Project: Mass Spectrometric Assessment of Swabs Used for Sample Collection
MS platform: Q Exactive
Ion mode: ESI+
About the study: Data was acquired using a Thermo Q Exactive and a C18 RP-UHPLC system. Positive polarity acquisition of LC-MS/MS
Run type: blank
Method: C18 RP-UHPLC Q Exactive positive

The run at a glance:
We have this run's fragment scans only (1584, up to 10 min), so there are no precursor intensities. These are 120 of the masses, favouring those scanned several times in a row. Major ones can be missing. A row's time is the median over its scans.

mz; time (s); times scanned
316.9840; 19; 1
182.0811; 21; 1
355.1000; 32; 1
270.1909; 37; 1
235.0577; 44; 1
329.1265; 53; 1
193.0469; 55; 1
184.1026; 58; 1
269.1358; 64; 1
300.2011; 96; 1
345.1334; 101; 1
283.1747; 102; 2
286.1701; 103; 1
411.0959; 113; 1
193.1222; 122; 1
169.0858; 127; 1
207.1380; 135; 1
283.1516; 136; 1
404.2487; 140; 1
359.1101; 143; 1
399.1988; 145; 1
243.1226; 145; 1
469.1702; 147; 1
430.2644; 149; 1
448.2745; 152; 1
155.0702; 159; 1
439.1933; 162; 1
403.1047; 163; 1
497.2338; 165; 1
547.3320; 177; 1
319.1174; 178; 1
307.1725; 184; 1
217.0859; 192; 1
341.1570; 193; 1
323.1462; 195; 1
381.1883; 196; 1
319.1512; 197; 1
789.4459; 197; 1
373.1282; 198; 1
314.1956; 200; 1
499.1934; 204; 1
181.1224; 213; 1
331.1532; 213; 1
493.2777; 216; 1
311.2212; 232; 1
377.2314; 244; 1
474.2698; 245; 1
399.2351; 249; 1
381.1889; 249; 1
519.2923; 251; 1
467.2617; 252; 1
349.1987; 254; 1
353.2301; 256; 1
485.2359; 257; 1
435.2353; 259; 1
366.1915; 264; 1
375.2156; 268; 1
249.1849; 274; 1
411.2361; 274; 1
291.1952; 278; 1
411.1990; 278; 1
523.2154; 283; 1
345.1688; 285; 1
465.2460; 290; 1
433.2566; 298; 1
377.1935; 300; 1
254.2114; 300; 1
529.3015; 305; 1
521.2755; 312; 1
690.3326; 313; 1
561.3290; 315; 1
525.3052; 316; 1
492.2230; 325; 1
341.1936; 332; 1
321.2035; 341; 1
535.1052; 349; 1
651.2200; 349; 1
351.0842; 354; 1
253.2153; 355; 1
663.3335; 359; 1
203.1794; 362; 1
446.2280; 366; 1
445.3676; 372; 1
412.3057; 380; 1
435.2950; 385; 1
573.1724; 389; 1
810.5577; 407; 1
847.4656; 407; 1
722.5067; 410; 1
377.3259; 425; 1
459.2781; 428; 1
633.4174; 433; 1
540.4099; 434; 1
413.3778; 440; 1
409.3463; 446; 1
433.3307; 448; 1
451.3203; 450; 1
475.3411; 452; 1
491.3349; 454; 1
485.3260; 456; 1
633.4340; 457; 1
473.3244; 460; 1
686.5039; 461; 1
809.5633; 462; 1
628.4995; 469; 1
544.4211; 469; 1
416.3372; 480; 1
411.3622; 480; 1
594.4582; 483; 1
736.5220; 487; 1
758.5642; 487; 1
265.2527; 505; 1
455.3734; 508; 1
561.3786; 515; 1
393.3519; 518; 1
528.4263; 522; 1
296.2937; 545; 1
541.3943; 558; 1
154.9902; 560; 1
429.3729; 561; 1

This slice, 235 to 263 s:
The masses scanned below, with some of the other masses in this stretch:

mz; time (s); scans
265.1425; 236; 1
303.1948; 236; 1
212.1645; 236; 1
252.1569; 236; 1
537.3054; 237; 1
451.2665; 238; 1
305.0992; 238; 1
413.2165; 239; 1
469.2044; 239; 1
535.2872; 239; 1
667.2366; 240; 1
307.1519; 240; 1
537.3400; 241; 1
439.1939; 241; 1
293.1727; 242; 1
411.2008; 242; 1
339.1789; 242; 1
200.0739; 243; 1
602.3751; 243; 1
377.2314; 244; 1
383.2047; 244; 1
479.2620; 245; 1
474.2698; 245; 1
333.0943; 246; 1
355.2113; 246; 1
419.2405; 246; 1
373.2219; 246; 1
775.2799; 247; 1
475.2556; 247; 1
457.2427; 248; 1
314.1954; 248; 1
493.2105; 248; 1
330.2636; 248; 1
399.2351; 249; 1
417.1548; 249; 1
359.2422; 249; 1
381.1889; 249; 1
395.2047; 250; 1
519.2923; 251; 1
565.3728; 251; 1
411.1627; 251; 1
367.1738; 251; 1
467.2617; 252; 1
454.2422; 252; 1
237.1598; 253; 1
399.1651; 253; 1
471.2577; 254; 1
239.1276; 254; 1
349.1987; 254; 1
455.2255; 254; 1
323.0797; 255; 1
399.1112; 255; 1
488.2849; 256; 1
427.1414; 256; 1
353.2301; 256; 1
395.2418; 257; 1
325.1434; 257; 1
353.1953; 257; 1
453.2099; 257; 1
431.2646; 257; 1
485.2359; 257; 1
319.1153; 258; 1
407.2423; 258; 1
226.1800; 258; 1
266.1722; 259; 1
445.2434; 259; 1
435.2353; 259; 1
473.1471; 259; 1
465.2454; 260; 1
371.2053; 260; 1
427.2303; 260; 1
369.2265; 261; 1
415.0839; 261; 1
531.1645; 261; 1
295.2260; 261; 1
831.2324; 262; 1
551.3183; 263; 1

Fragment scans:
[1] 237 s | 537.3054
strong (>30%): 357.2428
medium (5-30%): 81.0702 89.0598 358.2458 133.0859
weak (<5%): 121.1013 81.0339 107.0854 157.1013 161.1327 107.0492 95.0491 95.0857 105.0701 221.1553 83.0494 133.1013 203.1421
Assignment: C29H45O9+; most likely C29H44O9 as [M+H]+. No structure assigned.
Candidates for C29H44O9 [M+H]+, with the chance of each:
Actodigin, CC12CCC(OC3OC(CO)C(O)C(O)C3O)CC1CCC1C2CCC2(C)C(C3=CCOC3=O)CCC12O (0.50)
CC12CCC(OCC3OC(O)C(O)C(O)C3O)CC1CCC1C2CCC2(C)C(C3=CC(=O)OC3)CCC12O (0.19)
Desglucouzarin, CC12CCC(OC3OC(CO)C(O)C(O)C3O)CC1CCC1C2CCC2(C)C(C3=CC(=O)OC3)CCC12O (0.07)
other (0.24)
Fragment ions:
81.0702 C6H9+
89.0598 C4H9O2+
133.0859 C6H13O3+
357.2428 C23H33O3+ (loss of C6H12O6)

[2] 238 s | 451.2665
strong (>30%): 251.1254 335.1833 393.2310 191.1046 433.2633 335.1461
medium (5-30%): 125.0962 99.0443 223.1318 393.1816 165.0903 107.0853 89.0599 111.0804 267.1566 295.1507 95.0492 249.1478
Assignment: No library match. Formula: undetermined. Fragments with one fitting formula: 125.0962 C8H13O+, 111.0804 C7H11O+, 107.0853 C8H11+, 99.0443 C5H7O2+, 95.0492 C6H7O+, 89.0599 C4H9O2+.

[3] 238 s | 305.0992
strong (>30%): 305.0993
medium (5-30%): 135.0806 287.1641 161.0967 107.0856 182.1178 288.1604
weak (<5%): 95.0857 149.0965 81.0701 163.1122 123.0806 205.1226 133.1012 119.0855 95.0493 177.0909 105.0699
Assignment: Ion formula probably C14H18NaO6+. The call may need more than this one scan.
Fragment ions:
81.0701 C6H9+
95.0493 C6H7O+
95.0857 C7H11+
105.0699 C8H9+
107.0856 C8H11+ (loss of C6H7NaO6)
119.0855 C9H11+ (loss of C5H7NaO6)
123.0806 C8H11O+ (loss of C6H7NaO5)
133.1012 C10H13+ (loss of C4H5NaO6)
135.0806 C9H11O+ (loss of C5H7NaO5)
149.0965 C10H13O+ (loss of C4H5NaO5)
161.0967 C11H13O+ (loss of C3H5NaO5)
163.1122 C11H15O+ (loss of C3H3NaO5)
177.0909 C11H13O2+ (loss of C3H5NaO4)
305.0993 C14H18NaO6+ precursor

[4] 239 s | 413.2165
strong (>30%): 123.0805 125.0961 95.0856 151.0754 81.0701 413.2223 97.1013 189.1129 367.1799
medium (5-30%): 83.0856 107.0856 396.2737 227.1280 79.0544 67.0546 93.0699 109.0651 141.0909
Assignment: Ion formula probably C21H33O8+.
Fragment ions:
67.0546 C5H7+
79.0544 C6H7+
81.0701 C6H9+
83.0856 C6H11+
93.0699 C7H9+
95.0856 C7H11+
97.1013 C7H13+
107.0856 C8H11+
109.0651 C7H9O+
123.0805 C8H11O+
125.0961 C8H13O+
141.0909 C8H13O2+
151.0754 C9H11O2+
189.1129 C9H17O4+
227.1280 C12H19O4+ (loss of C9H14O4)

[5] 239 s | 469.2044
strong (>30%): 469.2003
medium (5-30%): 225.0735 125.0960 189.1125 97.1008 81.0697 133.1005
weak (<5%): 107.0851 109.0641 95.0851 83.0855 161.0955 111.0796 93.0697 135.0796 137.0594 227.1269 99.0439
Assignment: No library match. Formula: undetermined. Fragments with one fitting formula: 133.1005 C10H13+, 125.0960 C8H13O+, 107.0851 C8H11+, 99.0439 C5H7O2+, 97.1008 C7H13+, 95.0851 C7H11+, 93.0697 C7H9+, 83.0855 C6H11+, 81.0697 C6H9+.

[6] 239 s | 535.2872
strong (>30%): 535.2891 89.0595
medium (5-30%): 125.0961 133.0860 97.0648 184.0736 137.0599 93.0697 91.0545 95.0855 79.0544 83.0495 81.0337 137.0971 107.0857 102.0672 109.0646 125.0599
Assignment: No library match. Formula candidates: C27H44NaO9+, score 0.10. Fragments with one fitting formula: 133.0860 C6H13O3+, 125.0961 C8H13O+, 125.0599 C7H9O2+, 107.0857 C8H11+, 97.0648 C6H9O+, 95.0855 C7H11+, 93.0697 C7H9+, 91.0545 C7H7+, 89.0595 C4H9O2+, 83.0495 C5H7O+, 81.0337 C5H5O+, 79.0544 C6H7+. Possible markers: 133.0860 (polyethylene glycol unit), 91.0545 (benzyl or tropylium), 89.0595 (polyethylene glycol unit).

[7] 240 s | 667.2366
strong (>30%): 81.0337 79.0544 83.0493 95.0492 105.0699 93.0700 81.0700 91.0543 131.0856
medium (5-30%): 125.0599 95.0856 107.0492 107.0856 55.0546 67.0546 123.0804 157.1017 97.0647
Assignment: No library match. Formula candidates: C35H39O13+, score 0.49; C28H44O16P+, score 0.21. Fragments with one fitting formula: 157.1017 C12H13+, 131.0856 C10H11+, 125.0599 C7H9O2+, 123.0804 C8H11O+, 107.0856 C8H11+, 107.0492 C7H7O+, 105.0699 C8H9+, 97.0647 C6H9O+, 95.0856 C7H11+, 95.0492 C6H7O+, 93.0700 C7H9+, 91.0543 C7H7+, 83.0493 C5H7O+, 81.0700 C6H9+, 81.0337 C5H5O+, 79.0544 C6H7+, 67.0546 C5H7+, 55.0546 C4H7+. Possible markers: 91.0543 (benzyl or tropylium).

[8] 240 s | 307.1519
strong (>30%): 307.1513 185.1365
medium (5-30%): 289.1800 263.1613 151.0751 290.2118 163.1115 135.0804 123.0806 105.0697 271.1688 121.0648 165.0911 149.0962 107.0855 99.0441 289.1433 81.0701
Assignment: The ion is C15H24NaO5+. This ion alone may not settle the call.
Fragment ions:
81.0701 C6H9+
99.0441 C5H7O2+
105.0697 C8H9+
107.0855 C8H11+
121.0648 C8H9O+ (loss of C7H15NaO4)
123.0806 C8H11O+ (loss of C7H13NaO4)
135.0804 C9H11O+ (loss of C6H13NaO4)
149.0962 C10H13O+ (loss of C5H11NaO4)
151.0751 C9H11O2+ (loss of C6H13NaO3)
163.1115 C11H15O+ (loss of C4H9NaO4)
165.0911 C10H13O2+ (loss of C5H11NaO3)
263.1613 C14H24NaO3+ (loss of CO2)
307.1513 C15H24NaO5+ precursor

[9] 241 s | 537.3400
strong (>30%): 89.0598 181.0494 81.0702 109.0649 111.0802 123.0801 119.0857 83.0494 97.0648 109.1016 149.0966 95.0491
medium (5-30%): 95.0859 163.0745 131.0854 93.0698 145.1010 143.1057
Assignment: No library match. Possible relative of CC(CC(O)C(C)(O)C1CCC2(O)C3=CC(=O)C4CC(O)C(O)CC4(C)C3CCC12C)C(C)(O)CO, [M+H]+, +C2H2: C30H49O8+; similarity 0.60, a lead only. Formula candidates: C30H49O8+, score 0.16; C28H50NaO8+, score 0.15. Fragments with one fitting formula: 149.0966 C10H13O+, 145.1010 C11H13+, 131.0854 C10H11+, 119.0857 C9H11+, 109.1016 C8H13+, 109.0649 C7H9O+, 97.0648 C6H9O+, 95.0859 C7H11+, 95.0491 C6H7O+, 93.0698 C7H9+, 89.0598 C4H9O2+, 83.0494 C5H7O+, 81.0702 C6H9+. Possible markers: 89.0598 (polyethylene glycol unit).

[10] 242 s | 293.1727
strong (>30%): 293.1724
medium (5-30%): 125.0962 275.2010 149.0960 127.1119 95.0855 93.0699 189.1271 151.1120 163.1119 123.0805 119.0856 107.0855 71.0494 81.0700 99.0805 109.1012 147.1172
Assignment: Ion formula probably C15H26NaO4+. This ion alone may not settle the call.
Fragment ions:
71.0494 C4H7O+
81.0700 C6H9+
93.0699 C7H9+
95.0855 C7H11+ (loss of C8H15NaO4)
99.0805 C6H11O+ (loss of C9H15NaO3)
107.0855 C8H11+ (loss of C7H15NaO4)
109.1012 C8H13+ (loss of C7H13NaO4)
119.0856 C9H11+
123.0805 C8H11O+ (loss of C7H15NaO3)
125.0962 C8H13O+ (loss of C7H13NaO3)
127.1119 C8H15O+ (loss of C7H11NaO3)
147.1172 C11H15+
149.0960 C10H13O+
151.1120 C10H15O+ (loss of C5H11NaO3)
163.1119 C11H15O+
189.1271 C13H17O+
293.1724 C15H26NaO4+ precursor

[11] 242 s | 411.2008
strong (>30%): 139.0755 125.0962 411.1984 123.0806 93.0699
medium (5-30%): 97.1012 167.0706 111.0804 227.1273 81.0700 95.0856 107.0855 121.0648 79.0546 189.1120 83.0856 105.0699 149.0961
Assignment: Ion formula probably C21H31O8+.
Fragment ions:
79.0546 C6H7+
81.0700 C6H9+
83.0856 C6H11+
93.0699 C7H9+
95.0856 C7H11+
97.1012 C7H13+
105.0699 C8H9+
107.0855 C8H11+
111.0804 C7H11O+
121.0648 C8H9O+
123.0806 C8H11O+
125.0962 C8H13O+
139.0755 C8H11O2+
149.0961 C10H13O+
167.0706 C9H11O3+
189.1120 C9H17O4+
227.1273 C12H19O4+ (loss of C9H12O4)
411.1984 C21H31O8+ precursor

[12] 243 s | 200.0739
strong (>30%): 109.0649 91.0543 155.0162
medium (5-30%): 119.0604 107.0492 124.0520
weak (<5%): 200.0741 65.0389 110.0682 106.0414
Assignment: The ion is C9H14NO2S+. Likely class: Benzene and substituted derivatives.
Fragment ions:
91.0543 C7H7+ (loss of C2H7NO2S)
107.0492 C7H7O+ (loss of C2H7NOS)
109.0649 C7H9O+ (loss of C2H5NOS)
155.0162 C7H7O2S+ (loss of C2H7N)
200.0741 C9H14NO2S+ precursor

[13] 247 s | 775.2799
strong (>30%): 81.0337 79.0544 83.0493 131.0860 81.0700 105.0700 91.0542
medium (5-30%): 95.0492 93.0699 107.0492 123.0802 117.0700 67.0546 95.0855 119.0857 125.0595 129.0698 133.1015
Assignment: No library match. Formula: undetermined. Fragments with one fitting formula: 133.1015 C10H13+, 131.0860 C10H11+, 129.0698 C10H9+, 119.0857 C9H11+, 117.0700 C9H9+, 107.0492 C7H7O+, 105.0700 C8H9+, 95.0855 C7H11+, 95.0492 C6H7O+, 93.0699 C7H9+, 91.0542 C7H7+, 83.0493 C5H7O+, 81.0700 C6H9+, 81.0337 C5H5O+, 79.0544 C6H7+, 67.0546 C5H7+. Possible markers: 91.0542 (benzyl or tropylium).

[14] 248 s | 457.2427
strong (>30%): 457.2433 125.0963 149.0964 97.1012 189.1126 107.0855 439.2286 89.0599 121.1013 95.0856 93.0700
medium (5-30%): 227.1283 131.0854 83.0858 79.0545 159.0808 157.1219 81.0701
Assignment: Ion formula probably C23H37O9+.
Fragment ions:
79.0545 C6H7+
81.0701 C6H9+
83.0858 C6H11+
89.0599 C4H9O2+
93.0700 C7H9+
95.0856 C7H11+
97.1012 C7H13+
107.0855 C8H11+
121.1013 C9H13+
125.0963 C8H13O+
131.0854 C10H11+
149.0964 C10H13O+
157.1219 C9H17O2+
159.0808 C11H11O+
189.1126 C9H17O4+
227.1283 C12H19O4+
457.2433 C23H37O9+ precursor

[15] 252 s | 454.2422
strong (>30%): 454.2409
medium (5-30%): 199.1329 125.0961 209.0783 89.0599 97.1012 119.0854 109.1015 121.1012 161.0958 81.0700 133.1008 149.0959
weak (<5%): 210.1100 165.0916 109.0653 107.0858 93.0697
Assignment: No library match. Formula: undetermined. Fragments with one fitting formula: 165.0916 C10H13O2+, 149.0959 C10H13O+, 133.1008 C10H13+, 125.0961 C8H13O+, 121.1012 C9H13+, 119.0854 C9H11+, 109.1015 C8H13+, 109.0653 C7H9O+, 107.0858 C8H11+, 97.1012 C7H13+, 93.0697 C7H9+, 89.0599 C4H9O2+, 81.0700 C6H9+. Possible markers: 89.0599 (polyethylene glycol unit).

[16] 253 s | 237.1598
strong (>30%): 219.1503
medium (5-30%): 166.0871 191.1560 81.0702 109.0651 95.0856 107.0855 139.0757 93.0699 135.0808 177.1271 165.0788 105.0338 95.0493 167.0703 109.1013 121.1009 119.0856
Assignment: The ion is C13H21N2O2+.
Fragment ions:
81.0702 C6H9+ (loss of C7H12N2O2)
93.0699 C7H9+ (loss of C6H12N2O2)
95.0493 C6H7O+ (loss of C7H14N2O)
95.0856 C7H11+ (loss of C6H10N2O2)
105.0338 C7H5O+ (loss of C6H16N2O)
107.0855 C8H11+ (loss of C5H10N2O2)
109.0651 C7H9O+ (loss of C6H12N2O)
109.1013 C8H13+ (loss of C5H8N2O2)
119.0856 C9H11+ (loss of C4H10N2O2)
121.1009 C9H13+ (loss of C4H8N2O2)
135.0808 C9H11O+ (loss of C4H10N2O)
139.0757 C8H11O2+ (loss of C5H10N2)
165.0788 C9H11NO2+•
166.0871 C9H12NO2+ (loss of C4H9N)
177.1271 C12H17O+ (loss of CH4N2O)

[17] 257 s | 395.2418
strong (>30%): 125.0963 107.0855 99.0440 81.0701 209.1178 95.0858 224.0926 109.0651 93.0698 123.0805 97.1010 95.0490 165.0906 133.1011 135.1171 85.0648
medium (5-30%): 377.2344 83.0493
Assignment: Ion formula probably C22H35O6+.
Candidates for C22H34O6 [M+H]+, with the chance of each:
CC1(C)OC2(CCC(C)(C3CCC(C4(C)CCC(=O)O4)O3)O2)C2(C)CCC1O2 (0.22)
other (0.78)
Fragment ions:
81.0701 C6H9+
83.0493 C5H7O+
85.0648 C5H9O+
93.0698 C7H9+
95.0490 C6H7O+
95.0858 C7H11+
97.1010 C7H13+
99.0440 C5H7O2+
107.0855 C8H11+
109.0651 C7H9O+
123.0805 C8H11O+
125.0963 C8H13O+
133.1011 C10H13+
135.1171 C10H15+
165.0906 C10H13O2+
209.1178 C12H17O3+ (loss of C10H18O3)

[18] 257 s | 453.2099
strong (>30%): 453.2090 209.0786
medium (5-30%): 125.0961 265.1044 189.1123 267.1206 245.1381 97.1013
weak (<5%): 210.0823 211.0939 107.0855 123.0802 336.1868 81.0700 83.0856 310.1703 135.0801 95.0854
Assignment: C21H34NaO9+; most likely C21H34O9 as [M+Na]+. No structure assigned.
Fragment ions:
97.1013 C7H13+
125.0961 C8H13O+
189.1123 C9H17O4+
209.0786 C9H14NaO4+
245.1381 C12H21O5+
265.1044 C12H18NaO5+ (loss of C9H16O4)
267.1206 C12H20NaO5+ (loss of C9H14O4)
453.2090 C21H34NaO9+ precursor

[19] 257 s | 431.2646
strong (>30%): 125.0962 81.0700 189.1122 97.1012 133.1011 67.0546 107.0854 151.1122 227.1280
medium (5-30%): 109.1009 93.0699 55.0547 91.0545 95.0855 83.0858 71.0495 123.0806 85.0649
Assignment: C22H39O8+; most likely C22H38O8 as [M+H]+. No structure assigned.
Fragment ions:
55.0547 C4H7+
67.0546 C5H7+
71.0495 C4H7O+
81.0700 C6H9+
83.0858 C6H11+
85.0649 C5H9O+
91.0545 C7H7+
93.0699 C7H9+
95.0855 C7H11+
97.1012 C7H13+
107.0854 C8H11+
109.1009 C8H13+
123.0806 C8H11O+
125.0962 C8H13O+
133.1011 C10H13+
151.1122 C10H15O+
189.1122 C9H17O4+
227.1280 C12H19O4+

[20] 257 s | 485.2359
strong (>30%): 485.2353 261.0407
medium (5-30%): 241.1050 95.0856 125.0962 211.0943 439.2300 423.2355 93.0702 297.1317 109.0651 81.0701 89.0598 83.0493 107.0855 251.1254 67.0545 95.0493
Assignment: Ion formula probably C22H38NaO10+. This ion alone may not settle the call.
Fragment ions:
67.0545 C5H7+
81.0701 C6H9+
83.0493 C5H7O+
89.0598 C4H9O2+
93.0702 C7H9+
95.0493 C6H7O+
95.0856 C7H11+
107.0855 C8H11+
109.0651 C7H9O+
125.0962 C8H13O+
211.0943 C9H16NaO4+
241.1050 C10H18NaO5+
251.1254 C12H20NaO4+
297.1317 C13H22NaO6+ (loss of C9H16O4)
423.2355 C21H36NaO7+ (loss of CH2O3)
439.2300 C21H36NaO8+ (loss of CH2O2)
485.2353 C22H38NaO10+ precursor

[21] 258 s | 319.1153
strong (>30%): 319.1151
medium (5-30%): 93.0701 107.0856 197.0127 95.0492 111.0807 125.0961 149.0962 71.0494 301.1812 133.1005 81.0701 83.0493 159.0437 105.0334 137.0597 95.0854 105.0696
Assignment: Ion formula probably C15H20NaO6+.
Fragment ions:
71.0494 C4H7O+
81.0701 C6H9+
83.0493 C5H7O+
93.0701 C7H9+
95.0492 C6H7O+
95.0854 C7H11+
105.0334 C7H5O+
105.0696 C8H9+
107.0856 C8H11+
111.0807 C7H11O+
125.0961 C8H13O+ (loss of C7H7NaO5)
133.1005 C10H13+ (loss of C5H7NaO6)
137.0597 C8H9O2+ (loss of C7H11NaO4)
149.0962 C10H13O+ (loss of C5H7NaO5)
159.0437 C10H7O2+
319.1151 C15H20NaO6+ precursor

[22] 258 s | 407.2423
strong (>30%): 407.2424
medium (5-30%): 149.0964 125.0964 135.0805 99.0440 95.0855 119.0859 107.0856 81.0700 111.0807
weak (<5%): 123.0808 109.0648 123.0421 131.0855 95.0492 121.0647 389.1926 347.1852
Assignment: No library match. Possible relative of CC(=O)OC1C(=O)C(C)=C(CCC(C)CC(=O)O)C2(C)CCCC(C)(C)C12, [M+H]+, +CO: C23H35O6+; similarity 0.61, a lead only. Formula candidates: C23H35O6+, score 0.69. Top candidate: [M+H]+ of C23H34O6. If C23H35O6+: assigned product ions: 347.1852 C20H27O5+, 149.0964 C10H13O+, 135.0805 C9H11O+, 131.0855 C10H11+, 125.0964 C8H13O+, 123.0808 C8H11O+, 121.0647 C8H9O+, 119.0859 C9H11+, 111.0807 C7H11O+, 109.0648 C7H9O+, 107.0856 C8H11+, 99.0440 C5H7O2+, 95.0855 C7H11+, 95.0492 C6H7O+, 81.0700 C6H9+.

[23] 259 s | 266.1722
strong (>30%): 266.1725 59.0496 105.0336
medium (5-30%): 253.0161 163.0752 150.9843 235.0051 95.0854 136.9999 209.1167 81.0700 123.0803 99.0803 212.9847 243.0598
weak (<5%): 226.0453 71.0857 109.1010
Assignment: Ion formula probably C13H25NNaO3+. This ion alone may not settle the call.
Fragment ions:
59.0496 C3H7O+
71.0857 C5H11+ (loss of C8H14NNaO3)
81.0700 C6H9+ (loss of C7H16NNaO3)
95.0854 C7H11+ (loss of C6H14NNaO3)
99.0803 C6H11O+ (loss of C7H14NNaO2)
105.0336 C7H5O+
109.1010 C8H13+ (loss of C5H12NNaO3)
123.0803 C8H11O+
266.1725 C13H25NNaO3+ precursor

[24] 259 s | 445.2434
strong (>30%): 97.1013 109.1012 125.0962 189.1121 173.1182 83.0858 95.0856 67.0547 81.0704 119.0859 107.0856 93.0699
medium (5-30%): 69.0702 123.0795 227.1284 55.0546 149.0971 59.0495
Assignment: C22H37O9+; most likely C22H36O9 as [M+H]+. No structure assigned.
Fragment ions:
55.0546 C4H7+
59.0495 C3H7O+
67.0547 C5H7+
69.0702 C5H9+
81.0704 C6H9+
83.0858 C6H11+
93.0699 C7H9+
95.0856 C7H11+
97.1013 C7H13+
107.0856 C8H11+
109.1012 C8H13+
119.0859 C9H11+
125.0962 C8H13O+
149.0971 C10H13O+
173.1182 C9H17O3+
189.1121 C9H17O4+
227.1284 C12H19O4+

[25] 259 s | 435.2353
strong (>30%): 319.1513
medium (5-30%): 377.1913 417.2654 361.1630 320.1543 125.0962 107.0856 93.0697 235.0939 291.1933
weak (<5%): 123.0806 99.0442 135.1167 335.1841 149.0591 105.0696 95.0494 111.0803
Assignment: Ion formula probably C22H36NaO7+.
Fragment ions:
93.0697 C7H9+
107.0856 C8H11+
123.0806 C8H11O+
125.0962 C8H13O+
235.0939 C11H16NaO4+
291.1933 C16H28NaO3+ (loss of C6H8O4)
319.1513 C16H24NaO5+ (loss of C6H12O2)
361.1630 C18H26NaO6+ (loss of C4H10O)

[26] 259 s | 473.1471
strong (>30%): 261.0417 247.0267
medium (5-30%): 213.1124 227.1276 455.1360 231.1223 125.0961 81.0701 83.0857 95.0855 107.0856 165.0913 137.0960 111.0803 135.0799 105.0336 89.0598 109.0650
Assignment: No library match. Formula candidates: C24H26ClN2O6+, score 0.11. Neutral losses: H2O to 455.1360. Fragments with one fitting formula: 137.0960 C9H13O+, 125.0961 C8H13O+, 109.0650 C7H9O+, 107.0856 C8H11+, 95.0855 C7H11+, 89.0598 C4H9O2+, 83.0857 C6H11+, 81.0701 C6H9+.

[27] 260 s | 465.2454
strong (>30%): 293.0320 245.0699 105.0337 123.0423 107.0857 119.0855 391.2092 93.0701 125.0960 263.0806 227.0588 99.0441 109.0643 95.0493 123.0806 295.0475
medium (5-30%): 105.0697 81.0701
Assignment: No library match. Formula: undetermined. Fragments with one fitting formula: 125.0960 C8H13O+, 123.0806 C8H11O+, 119.0855 C9H11+, 107.0857 C8H11+, 105.0697 C8H9+, 99.0441 C5H7O2+, 95.0493 C6H7O+, 93.0701 C7H9+, 81.0701 C6H9+.

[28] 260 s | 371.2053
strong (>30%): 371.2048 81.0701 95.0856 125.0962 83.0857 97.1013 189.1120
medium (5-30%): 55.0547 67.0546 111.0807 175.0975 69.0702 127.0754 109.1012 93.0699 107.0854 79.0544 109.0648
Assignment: Ion formula probably C19H31O7+. This ion alone may not settle the call.
Fragment ions:
55.0547 C4H7+
67.0546 C5H7+
69.0702 C5H9+
79.0544 C6H7+
81.0701 C6H9+
83.0857 C6H11+
93.0699 C7H9+
95.0856 C7H11+
97.1013 C7H13+
107.0854 C8H11+
109.0648 C7H9O+
109.1012 C8H13+
111.0807 C7H11O+
125.0962 C8H13O+
127.0754 C7H11O2+
175.0975 C8H15O4+ (loss of C11H16O3)
189.1120 C9H17O4+ (loss of C10H14O3)
371.2048 C19H31O7+ precursor

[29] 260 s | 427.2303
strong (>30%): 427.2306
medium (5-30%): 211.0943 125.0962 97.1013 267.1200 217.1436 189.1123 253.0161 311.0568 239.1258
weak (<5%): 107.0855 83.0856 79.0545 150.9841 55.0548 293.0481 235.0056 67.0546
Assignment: Ion formula probably C20H36NaO8+.
Fragment ions:
55.0548 C4H7+
67.0546 C5H7+
79.0545 C6H7+
83.0856 C6H11+
97.1013 C7H13+
107.0855 C8H11+
125.0962 C8H13O+
189.1123 C9H17O4+
211.0943 C9H16NaO4+
217.1436 C11H21O4+
239.1258 C11H20NaO4+ (loss of C9H16O4)
267.1200 C12H20NaO5+ (loss of C8H16O3)
427.2306 C20H36NaO8+ precursor

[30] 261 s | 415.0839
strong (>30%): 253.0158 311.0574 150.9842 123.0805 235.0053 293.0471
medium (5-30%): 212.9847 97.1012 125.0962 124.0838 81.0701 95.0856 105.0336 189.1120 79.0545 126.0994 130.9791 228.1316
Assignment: Probably not a sample metabolite as such: iron adduct ion, FeC17H26NO5Cl+.

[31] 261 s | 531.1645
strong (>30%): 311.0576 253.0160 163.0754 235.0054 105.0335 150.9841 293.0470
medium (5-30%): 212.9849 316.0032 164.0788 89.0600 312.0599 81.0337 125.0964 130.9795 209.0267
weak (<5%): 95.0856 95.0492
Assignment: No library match. Formula: undetermined. Fragments with one fitting formula: 125.0964 C8H13O+, 89.0600 C4H9O2+, 81.0337 C5H5O+.

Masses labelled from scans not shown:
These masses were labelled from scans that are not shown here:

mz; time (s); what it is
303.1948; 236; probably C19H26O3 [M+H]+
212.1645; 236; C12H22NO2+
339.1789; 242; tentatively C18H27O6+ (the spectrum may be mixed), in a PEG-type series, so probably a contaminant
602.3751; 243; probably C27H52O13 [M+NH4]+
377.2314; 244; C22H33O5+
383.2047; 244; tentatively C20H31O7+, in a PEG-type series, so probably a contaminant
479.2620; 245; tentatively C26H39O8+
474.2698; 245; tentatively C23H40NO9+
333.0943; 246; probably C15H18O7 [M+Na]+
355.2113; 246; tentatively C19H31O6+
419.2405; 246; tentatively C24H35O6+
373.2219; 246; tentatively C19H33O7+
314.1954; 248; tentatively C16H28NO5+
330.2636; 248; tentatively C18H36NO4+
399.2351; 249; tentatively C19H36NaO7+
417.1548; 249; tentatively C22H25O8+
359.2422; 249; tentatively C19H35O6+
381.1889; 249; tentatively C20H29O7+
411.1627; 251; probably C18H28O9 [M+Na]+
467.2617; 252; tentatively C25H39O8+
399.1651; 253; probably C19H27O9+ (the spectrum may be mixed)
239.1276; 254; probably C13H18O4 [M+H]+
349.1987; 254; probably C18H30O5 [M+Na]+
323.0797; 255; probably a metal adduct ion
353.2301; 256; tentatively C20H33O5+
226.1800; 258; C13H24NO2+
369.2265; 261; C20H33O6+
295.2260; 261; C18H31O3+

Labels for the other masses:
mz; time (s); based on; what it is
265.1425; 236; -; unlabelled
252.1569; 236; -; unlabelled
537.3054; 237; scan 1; probably C29H44O9 [M+H]+
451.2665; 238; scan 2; unlabelled
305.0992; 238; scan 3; tentatively C14H18NaO6+
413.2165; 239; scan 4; tentatively C21H33O8+
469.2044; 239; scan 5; unlabelled
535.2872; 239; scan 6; unlabelled
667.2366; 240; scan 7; unlabelled
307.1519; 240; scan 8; probably C15H24NaO5+
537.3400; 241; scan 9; unlabelled
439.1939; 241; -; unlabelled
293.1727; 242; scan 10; tentatively C15H26NaO4+
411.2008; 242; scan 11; tentatively C21H31O8+
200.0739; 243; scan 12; C9H14NO2S+
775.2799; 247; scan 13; unlabelled
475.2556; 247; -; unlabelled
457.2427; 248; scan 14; tentatively C23H37O9+
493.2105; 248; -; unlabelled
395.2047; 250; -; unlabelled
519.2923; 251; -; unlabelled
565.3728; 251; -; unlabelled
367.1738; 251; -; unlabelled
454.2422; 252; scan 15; unlabelled
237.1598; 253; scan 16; C13H21N2O2+
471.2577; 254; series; likely an ethoxylated polymer, in a series with steps of C2H4O
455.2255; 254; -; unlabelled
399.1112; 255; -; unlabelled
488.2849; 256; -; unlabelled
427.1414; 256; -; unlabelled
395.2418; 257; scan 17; tentatively C22H35O6+
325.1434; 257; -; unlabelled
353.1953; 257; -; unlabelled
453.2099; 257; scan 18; probably C21H34O9 [M+Na]+
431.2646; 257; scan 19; probably C22H38O8 [M+H]+
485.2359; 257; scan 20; tentatively C22H38NaO10+
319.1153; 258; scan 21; tentatively C15H20NaO6+
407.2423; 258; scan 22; unlabelled
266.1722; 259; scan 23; tentatively C13H25NNaO3+
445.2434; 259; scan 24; probably C22H36O9 [M+H]+
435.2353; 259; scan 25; tentatively C22H36NaO7+
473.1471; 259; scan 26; unlabelled
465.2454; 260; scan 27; unlabelled
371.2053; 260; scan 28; tentatively C19H31O7+
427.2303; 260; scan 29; tentatively C20H36NaO8+, in a PEG-type series, so probably a contaminant
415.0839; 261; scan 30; probably an iron adduct ion
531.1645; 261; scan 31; unlabelled
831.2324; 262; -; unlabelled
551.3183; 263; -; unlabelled